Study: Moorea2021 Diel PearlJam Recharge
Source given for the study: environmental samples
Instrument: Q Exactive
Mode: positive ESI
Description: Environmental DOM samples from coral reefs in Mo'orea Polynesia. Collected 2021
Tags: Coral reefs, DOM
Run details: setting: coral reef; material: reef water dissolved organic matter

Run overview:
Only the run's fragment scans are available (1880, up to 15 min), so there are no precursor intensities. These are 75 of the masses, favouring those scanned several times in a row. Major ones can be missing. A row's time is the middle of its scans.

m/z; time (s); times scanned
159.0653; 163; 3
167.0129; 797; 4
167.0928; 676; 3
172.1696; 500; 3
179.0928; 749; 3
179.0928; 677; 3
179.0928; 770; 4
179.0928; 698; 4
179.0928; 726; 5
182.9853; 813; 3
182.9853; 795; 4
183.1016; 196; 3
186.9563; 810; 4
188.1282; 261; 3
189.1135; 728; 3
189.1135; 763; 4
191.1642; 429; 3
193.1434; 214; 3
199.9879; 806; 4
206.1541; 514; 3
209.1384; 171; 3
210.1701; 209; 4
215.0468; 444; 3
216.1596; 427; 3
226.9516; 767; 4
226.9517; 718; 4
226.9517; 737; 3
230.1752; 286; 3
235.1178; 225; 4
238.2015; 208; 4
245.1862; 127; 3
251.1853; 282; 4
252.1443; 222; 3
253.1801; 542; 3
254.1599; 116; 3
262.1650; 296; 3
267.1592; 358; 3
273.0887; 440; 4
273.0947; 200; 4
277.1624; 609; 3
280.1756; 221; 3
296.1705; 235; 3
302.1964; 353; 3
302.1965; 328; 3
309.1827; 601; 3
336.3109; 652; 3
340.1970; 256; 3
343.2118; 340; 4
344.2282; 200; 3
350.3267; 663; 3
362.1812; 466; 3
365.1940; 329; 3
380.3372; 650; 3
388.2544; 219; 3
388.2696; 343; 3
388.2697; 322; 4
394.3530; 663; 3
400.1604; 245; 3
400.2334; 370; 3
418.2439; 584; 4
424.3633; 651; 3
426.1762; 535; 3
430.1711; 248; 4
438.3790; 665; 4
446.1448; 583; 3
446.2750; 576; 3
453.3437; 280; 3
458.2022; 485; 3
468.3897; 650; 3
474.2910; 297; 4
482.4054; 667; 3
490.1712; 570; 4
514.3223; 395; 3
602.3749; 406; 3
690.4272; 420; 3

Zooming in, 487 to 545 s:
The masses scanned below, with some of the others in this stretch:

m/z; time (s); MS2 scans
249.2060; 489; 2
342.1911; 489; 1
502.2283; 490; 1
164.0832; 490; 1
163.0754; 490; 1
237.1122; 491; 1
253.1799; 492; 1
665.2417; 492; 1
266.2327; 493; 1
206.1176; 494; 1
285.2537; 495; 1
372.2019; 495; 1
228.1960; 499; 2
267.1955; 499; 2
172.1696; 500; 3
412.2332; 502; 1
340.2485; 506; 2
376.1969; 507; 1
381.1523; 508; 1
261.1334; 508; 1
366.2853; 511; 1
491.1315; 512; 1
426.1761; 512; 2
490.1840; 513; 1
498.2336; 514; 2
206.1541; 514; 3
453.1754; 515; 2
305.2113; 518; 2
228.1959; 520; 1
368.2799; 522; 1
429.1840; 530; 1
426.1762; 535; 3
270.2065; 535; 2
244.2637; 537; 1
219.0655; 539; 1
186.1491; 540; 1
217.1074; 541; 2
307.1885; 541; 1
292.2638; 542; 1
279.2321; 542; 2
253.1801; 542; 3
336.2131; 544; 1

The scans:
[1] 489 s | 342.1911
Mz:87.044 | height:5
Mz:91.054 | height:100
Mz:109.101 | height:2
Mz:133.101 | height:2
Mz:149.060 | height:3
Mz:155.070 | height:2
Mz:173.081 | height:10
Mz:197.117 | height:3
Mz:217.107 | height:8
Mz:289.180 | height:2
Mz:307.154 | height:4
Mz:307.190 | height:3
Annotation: Likely formula C17H24O6 ([M+NH4]+, ion C17H28NO6+). Estimated probability 0.99.
Peaks:
87.044: C4H7O2+
91.054: C7H7+
173.081: C8H13O4+ (loss of C9H15NO2)
217.107: C10H17O5+ (loss of C7H11NO)
307.154: C17H23O5+ (loss of H2O + NH3)

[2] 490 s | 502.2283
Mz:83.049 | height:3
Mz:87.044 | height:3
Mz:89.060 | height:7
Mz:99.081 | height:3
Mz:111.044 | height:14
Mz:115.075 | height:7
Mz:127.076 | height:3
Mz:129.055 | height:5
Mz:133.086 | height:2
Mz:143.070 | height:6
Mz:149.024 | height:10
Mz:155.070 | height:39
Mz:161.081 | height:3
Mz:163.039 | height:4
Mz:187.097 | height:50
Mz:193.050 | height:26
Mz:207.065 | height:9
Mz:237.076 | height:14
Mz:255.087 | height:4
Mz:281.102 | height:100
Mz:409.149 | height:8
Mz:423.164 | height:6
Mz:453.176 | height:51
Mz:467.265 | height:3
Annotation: Likely formula C23H32O11 ([M+NH4]+, ion C23H36NO11+). Estimated probability 0.91.
Peaks:
89.060: C4H9O2+
111.044: C6H7O2+
115.075: C6H11O2+
129.055: C6H9O3+
143.070: C7H11O3+
149.024: C8H5O3+
155.070: C8H11O3+
163.039: C9H7O3+
187.097: C9H15O4+
193.050: C10H9O4+
207.065: C11H11O4+
237.076: C12H13O5+
255.087: C12H15O6+
281.102: C14H17O6+
409.149: C20H25O9+
423.164: C21H27O9+
453.176: C22H29O10+

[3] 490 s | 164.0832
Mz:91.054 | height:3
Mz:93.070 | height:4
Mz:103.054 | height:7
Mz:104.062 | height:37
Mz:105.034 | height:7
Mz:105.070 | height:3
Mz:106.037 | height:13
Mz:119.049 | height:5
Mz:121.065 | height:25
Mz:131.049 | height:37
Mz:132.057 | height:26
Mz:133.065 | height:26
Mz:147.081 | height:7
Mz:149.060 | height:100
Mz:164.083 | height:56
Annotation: Level 4: C10H12O2+.
Peaks:
93.070: C7H9+ (loss of C3H3O2)
103.054: C8H7+ (loss of C2H5O2)
104.062: C8H8+•
105.034: C7H5O+ (loss of C3H7O)
119.049: C8H7O+ (loss of C2H5O)
121.065: C8H9O+ (loss of C2H3O)
131.049: C9H7O+
132.057: C9H8O+•
133.065: C9H9O+ (loss of CH3O)
147.081: C10H11O+ (loss of HO)
149.060: C9H9O2+ (loss of CH3)
164.083: precursor

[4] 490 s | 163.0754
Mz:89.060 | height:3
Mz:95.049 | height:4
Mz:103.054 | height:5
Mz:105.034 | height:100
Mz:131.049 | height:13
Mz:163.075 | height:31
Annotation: The ion is C10H11O2+. Estimated probability 1.00.
Peaks:
103.054: C8H7+ (loss of C2H4O2)
105.034: C7H5O+ (loss of C3H6O)
131.049: C9H7O+ (loss of CH4O)
163.075: precursor

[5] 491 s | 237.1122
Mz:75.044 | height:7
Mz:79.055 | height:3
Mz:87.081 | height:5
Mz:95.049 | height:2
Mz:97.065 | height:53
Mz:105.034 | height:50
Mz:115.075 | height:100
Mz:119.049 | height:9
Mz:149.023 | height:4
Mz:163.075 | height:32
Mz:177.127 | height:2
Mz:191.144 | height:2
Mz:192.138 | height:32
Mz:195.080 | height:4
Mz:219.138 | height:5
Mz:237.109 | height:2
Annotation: Likely formula C13H16O4 ([M+H]+, ion C13H17O4+). Estimated probability 0.94. Class: Benzene and substituted derivatives.
Peaks:
75.044: C3H7O2+ (loss of C10H10O2)
87.081: C5H11O+ (loss of C8H6O3)
97.065: C6H9O+ (loss of C7H8O3)
105.034: C7H5O+ (loss of C6H12O3)
115.075: C6H11O2+ (loss of C7H6O2)
119.049: C8H7O+ (loss of C5H10O3)
149.023: C8H5O3+ (loss of C5H12O)
163.075: C10H11O2+ (loss of C3H6O2)

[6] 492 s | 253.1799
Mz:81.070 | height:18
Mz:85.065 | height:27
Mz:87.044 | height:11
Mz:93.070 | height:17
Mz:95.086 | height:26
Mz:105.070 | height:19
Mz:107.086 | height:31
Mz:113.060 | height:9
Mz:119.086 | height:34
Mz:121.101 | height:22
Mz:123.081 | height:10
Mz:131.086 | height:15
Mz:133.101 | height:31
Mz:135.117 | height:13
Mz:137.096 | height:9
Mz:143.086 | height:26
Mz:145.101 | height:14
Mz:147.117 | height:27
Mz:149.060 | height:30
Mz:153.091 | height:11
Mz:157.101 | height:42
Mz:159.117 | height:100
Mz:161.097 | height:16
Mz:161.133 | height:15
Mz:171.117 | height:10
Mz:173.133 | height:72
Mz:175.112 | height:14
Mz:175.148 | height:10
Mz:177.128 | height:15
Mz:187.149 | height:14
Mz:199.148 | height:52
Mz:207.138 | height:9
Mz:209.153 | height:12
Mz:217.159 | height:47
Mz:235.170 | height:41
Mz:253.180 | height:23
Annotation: Likely formula C15H24O3 ([M+H]+, ion C15H25O3+). Estimated probability 0.83.
Peaks:
81.070: C6H9+ (loss of C9H16O3)
85.065: C5H9O+ (loss of C10H16O2)
87.044: C4H7O2+ (loss of C11H18O)
93.070: C7H9+ (loss of C8H16O3)
95.086: C7H11+ (loss of C8H14O3)
105.070: C8H9+ (loss of C7H16O3)
107.086: C8H11+ (loss of C7H14O3)
113.060: C6H9O2+ (loss of C9H16O)
119.086: C9H11+ (loss of C6H14O3)
121.101: C9H13+ (loss of C6H12O3)
123.081: C8H11O+ (loss of C7H14O2)
131.086: C10H11+
133.101: C10H13+ (loss of C5H12O3)
135.117: C10H15+ (loss of C5H10O3)
137.096: C9H13O+ (loss of C6H12O2)
147.117: C11H15+ (loss of C4H10O3)
153.091: C9H13O2+ (loss of C6H12O)
157.101: C12H13+
159.117: C12H15+
161.133: C12H17+ (loss of C3H8O3)
171.117: C13H15+
173.133: C13H17+
175.112: C12H15O+
175.148: C13H19+ (loss of C2H6O3)
177.128: C12H17O+ (loss of C3H8O2)
187.149: C14H19+
199.148: C15H19+ (loss of 3 H2O)
207.138: C13H19O2+ (loss of C2H6O)
209.153: C13H21O2+ (loss of C2H4O)
217.159: C15H21O+ (loss of 2 H2O)
235.170: C15H23O2+ (loss of H2O)
253.180: precursor

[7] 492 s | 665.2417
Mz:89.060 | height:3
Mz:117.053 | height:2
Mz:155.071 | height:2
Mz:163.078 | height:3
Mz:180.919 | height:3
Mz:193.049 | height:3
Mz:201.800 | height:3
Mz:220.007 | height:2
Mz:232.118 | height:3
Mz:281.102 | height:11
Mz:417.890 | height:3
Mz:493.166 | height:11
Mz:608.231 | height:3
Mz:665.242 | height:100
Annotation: By mass alone: 155.071 C8H11O3+, 89.060 C4H9O2+. Possible markers: 89.060 (polyethylene glycol unit). No formula scored well. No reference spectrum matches.

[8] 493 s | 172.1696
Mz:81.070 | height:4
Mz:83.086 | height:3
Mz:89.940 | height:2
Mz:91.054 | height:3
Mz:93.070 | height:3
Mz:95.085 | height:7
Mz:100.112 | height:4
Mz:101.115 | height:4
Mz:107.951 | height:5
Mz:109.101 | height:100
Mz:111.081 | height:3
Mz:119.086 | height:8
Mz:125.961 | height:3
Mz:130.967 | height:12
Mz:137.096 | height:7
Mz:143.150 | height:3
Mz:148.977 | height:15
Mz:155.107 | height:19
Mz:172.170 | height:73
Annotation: The ion is C10H22NO+. Estimated probability 0.98.
Peaks:
95.085: C7H11+
109.101: C8H13+
172.170: precursor

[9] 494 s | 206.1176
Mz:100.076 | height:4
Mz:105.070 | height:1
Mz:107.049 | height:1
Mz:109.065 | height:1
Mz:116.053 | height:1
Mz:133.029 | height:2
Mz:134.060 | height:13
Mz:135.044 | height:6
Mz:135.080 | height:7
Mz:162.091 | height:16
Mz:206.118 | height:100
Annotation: The ion is C12H16NO2+. Estimated probability 1.00.
Peaks:
100.076: C5H10NO+ (loss of C7H6O)
105.070: C8H9+ (loss of C4H7NO2)
109.065: C7H9O+ (loss of C5H7NO)
133.029: C8H5O2+ (loss of C4H11N)
134.060: C8H8NO+ (loss of C4H8O)
135.044: C8H7O2+ (loss of C4H9N)
135.080: C9H11O+ (loss of C3H5NO)
162.091: C10H12NO+ (loss of C2H4O)
206.118: precursor

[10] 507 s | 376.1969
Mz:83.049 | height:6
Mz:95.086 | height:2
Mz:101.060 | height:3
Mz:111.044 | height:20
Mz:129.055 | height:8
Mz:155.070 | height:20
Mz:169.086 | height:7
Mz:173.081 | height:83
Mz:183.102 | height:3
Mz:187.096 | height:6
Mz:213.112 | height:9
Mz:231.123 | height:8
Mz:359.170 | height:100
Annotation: Likely formula C17H26O8 ([M+NH4]+, ion C17H30NO8+). Estimated probability 0.99.
Peaks:
83.049: C5H7O+
111.044: C6H7O2+
129.055: C6H9O3+
155.070: C8H11O3+
169.086: C9H13O3+
173.081: C8H13O4+
187.096: C9H15O4+ (loss of C8H15NO4)
213.112: C11H17O4+ (loss of C6H13NO4)
231.123: C11H19O5+ (loss of C6H11NO3)
359.170: C17H27O8+ (loss of NH3)

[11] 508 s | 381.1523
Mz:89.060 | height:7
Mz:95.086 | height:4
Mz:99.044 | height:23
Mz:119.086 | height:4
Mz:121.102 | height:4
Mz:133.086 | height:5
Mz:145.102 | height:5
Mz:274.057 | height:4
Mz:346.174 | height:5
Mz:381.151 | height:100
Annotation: Appears at about the same time as scan 10, and the two masses fit one molecule, C17H26O8, as [M+NH4]+ there and [M+Na]+ here. The ion is then C17H26NaO8+.
Peaks:
89.060: C4H9O2+
95.086: C7H11+
99.044: C5H7O2+
119.086: C9H11+
121.102: C9H13+
133.086: C6H13O3+
145.102: C11H13+
381.151: precursor

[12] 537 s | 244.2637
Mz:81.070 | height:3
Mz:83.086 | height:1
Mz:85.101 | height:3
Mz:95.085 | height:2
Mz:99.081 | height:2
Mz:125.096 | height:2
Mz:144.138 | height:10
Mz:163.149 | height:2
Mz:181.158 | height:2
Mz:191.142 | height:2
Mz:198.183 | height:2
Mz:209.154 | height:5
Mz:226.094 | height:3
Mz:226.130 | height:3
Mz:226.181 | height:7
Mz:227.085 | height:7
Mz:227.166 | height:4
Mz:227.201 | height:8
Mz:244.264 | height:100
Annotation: By mass alone: 144.138 C8H18NO+, 85.101 C6H13+. No formula scored well. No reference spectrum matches.

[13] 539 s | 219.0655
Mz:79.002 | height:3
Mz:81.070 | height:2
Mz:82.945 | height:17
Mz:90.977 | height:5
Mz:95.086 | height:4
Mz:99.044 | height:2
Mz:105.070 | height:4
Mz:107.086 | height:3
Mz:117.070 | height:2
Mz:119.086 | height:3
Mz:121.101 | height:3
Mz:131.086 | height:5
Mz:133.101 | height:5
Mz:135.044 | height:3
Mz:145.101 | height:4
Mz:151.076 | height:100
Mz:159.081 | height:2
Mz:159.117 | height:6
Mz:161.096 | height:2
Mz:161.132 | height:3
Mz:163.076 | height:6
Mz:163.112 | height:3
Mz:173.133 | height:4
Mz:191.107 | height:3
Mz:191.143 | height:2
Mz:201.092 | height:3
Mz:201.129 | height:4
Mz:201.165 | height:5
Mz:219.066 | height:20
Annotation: Tentative composition C12H11O4+. Estimated probability 0.77.
Peaks:
105.070: C8H9+ (loss of C4H2O4)
131.086: C10H11+ (loss of C2O4)
163.076: C10H11O2+ (loss of C2O2)
219.066: precursor

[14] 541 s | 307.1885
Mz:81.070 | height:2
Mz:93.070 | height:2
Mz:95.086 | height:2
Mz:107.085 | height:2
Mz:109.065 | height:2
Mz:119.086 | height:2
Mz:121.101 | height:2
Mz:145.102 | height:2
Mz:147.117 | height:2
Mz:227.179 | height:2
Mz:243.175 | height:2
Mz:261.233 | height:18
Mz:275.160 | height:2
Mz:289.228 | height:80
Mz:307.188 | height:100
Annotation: Tentative composition C16H28NaO4+. This ion alone may not settle the call.

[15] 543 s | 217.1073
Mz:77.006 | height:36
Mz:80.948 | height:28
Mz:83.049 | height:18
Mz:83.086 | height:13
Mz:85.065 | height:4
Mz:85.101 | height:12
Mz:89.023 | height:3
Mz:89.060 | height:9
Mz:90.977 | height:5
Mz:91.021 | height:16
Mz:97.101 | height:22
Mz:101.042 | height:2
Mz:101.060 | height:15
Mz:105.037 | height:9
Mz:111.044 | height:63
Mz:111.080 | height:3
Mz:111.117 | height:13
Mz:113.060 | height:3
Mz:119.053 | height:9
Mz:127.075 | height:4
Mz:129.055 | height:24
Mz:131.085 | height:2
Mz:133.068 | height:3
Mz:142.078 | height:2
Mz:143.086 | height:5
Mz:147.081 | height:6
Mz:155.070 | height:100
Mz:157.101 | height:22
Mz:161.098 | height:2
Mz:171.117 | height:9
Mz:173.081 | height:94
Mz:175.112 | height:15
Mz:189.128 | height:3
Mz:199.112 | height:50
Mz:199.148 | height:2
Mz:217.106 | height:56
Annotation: Tentative composition C10H17O5+. Possibly formed in the source. Estimated probability 0.57.
Peaks:
83.049: C5H7O+ (loss of C5H10O4)
83.086: C6H11+ (loss of C4H6O5)
85.101: C6H13+ (loss of C4H4O5)
89.060: C4H9O2+ (loss of C6H8O3)
97.101: C7H13+ (loss of C3H4O5)
101.060: C5H9O2+ (loss of C5H8O3)
111.044: C6H7O2+ (loss of C4H10O3)
111.117: C8H15+ (loss of C2H2O5)
127.075: C7H11O2+ (loss of C3H6O3)
129.055: C6H9O3+ (loss of C4H8O2)
155.070: C8H11O3+ (loss of C2H6O2)
173.081: C8H13O4+ (loss of C2H4O)
217.106: precursor

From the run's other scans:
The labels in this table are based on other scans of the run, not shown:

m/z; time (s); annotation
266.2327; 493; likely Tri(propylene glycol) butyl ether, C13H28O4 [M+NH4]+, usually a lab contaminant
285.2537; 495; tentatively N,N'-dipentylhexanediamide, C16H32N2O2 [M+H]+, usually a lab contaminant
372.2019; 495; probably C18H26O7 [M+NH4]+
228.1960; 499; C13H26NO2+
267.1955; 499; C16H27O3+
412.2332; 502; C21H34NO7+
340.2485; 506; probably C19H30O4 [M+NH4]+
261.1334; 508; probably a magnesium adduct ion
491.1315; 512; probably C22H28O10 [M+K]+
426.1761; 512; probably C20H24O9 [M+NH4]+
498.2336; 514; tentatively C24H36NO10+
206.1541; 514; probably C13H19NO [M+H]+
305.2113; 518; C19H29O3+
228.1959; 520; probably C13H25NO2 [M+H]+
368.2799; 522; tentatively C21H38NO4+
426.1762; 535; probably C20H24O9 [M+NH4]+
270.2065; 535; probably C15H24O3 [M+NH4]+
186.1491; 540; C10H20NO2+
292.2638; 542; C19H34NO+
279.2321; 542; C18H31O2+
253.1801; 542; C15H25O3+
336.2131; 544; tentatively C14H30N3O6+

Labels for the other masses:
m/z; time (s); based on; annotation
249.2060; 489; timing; probably [M+H]+ of the molecule that gives 266.2327 (likely Tri(propylene glycol) butyl ether), usually a lab contaminant
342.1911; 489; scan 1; probably C17H24O6 [M+NH4]+
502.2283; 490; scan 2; probably C23H32O11 [M+NH4]+
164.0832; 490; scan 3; C10H12O2+
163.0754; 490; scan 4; C10H11O2+
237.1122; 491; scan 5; probably C13H16O4 [M+H]+
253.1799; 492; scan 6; probably C15H24O3 [M+H]+
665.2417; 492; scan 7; unknown
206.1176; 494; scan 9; C12H16NO2+
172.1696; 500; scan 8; C10H22NO+
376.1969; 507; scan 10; probably C17H26O8 [M+NH4]+
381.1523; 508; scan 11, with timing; probably [M+Na]+ of the molecule that gives 376.1969 (C17H26O8)
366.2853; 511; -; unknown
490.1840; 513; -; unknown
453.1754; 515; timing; probably [M+H]+ of the molecule that gives 491.1315 (C22H28O10)
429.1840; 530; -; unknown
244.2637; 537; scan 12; unknown
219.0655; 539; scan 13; tentatively C12H11O4+
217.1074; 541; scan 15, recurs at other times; tentatively C10H17O5+ (perhaps background, or a peak's tail)
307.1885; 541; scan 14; tentatively C16H28NaO4+

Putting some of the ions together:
- At 493 s, 2 masses probably come from one molecule, likely Tri(propylene glycol) butyl ether (C13H28O4), usually a lab contaminant: 266.2327 [M+NH4]+ and 249.2060 [M+H]+.
- At 507 s, 2 masses probably come from one molecule, C17H26O8: 376.1969 [M+NH4]+ and 381.1523 [M+Na]+.
- At 512 s, 2 masses probably come from one molecule, C22H28O10: 491.1315 [M+K]+ and 453.1754 [M+H]+.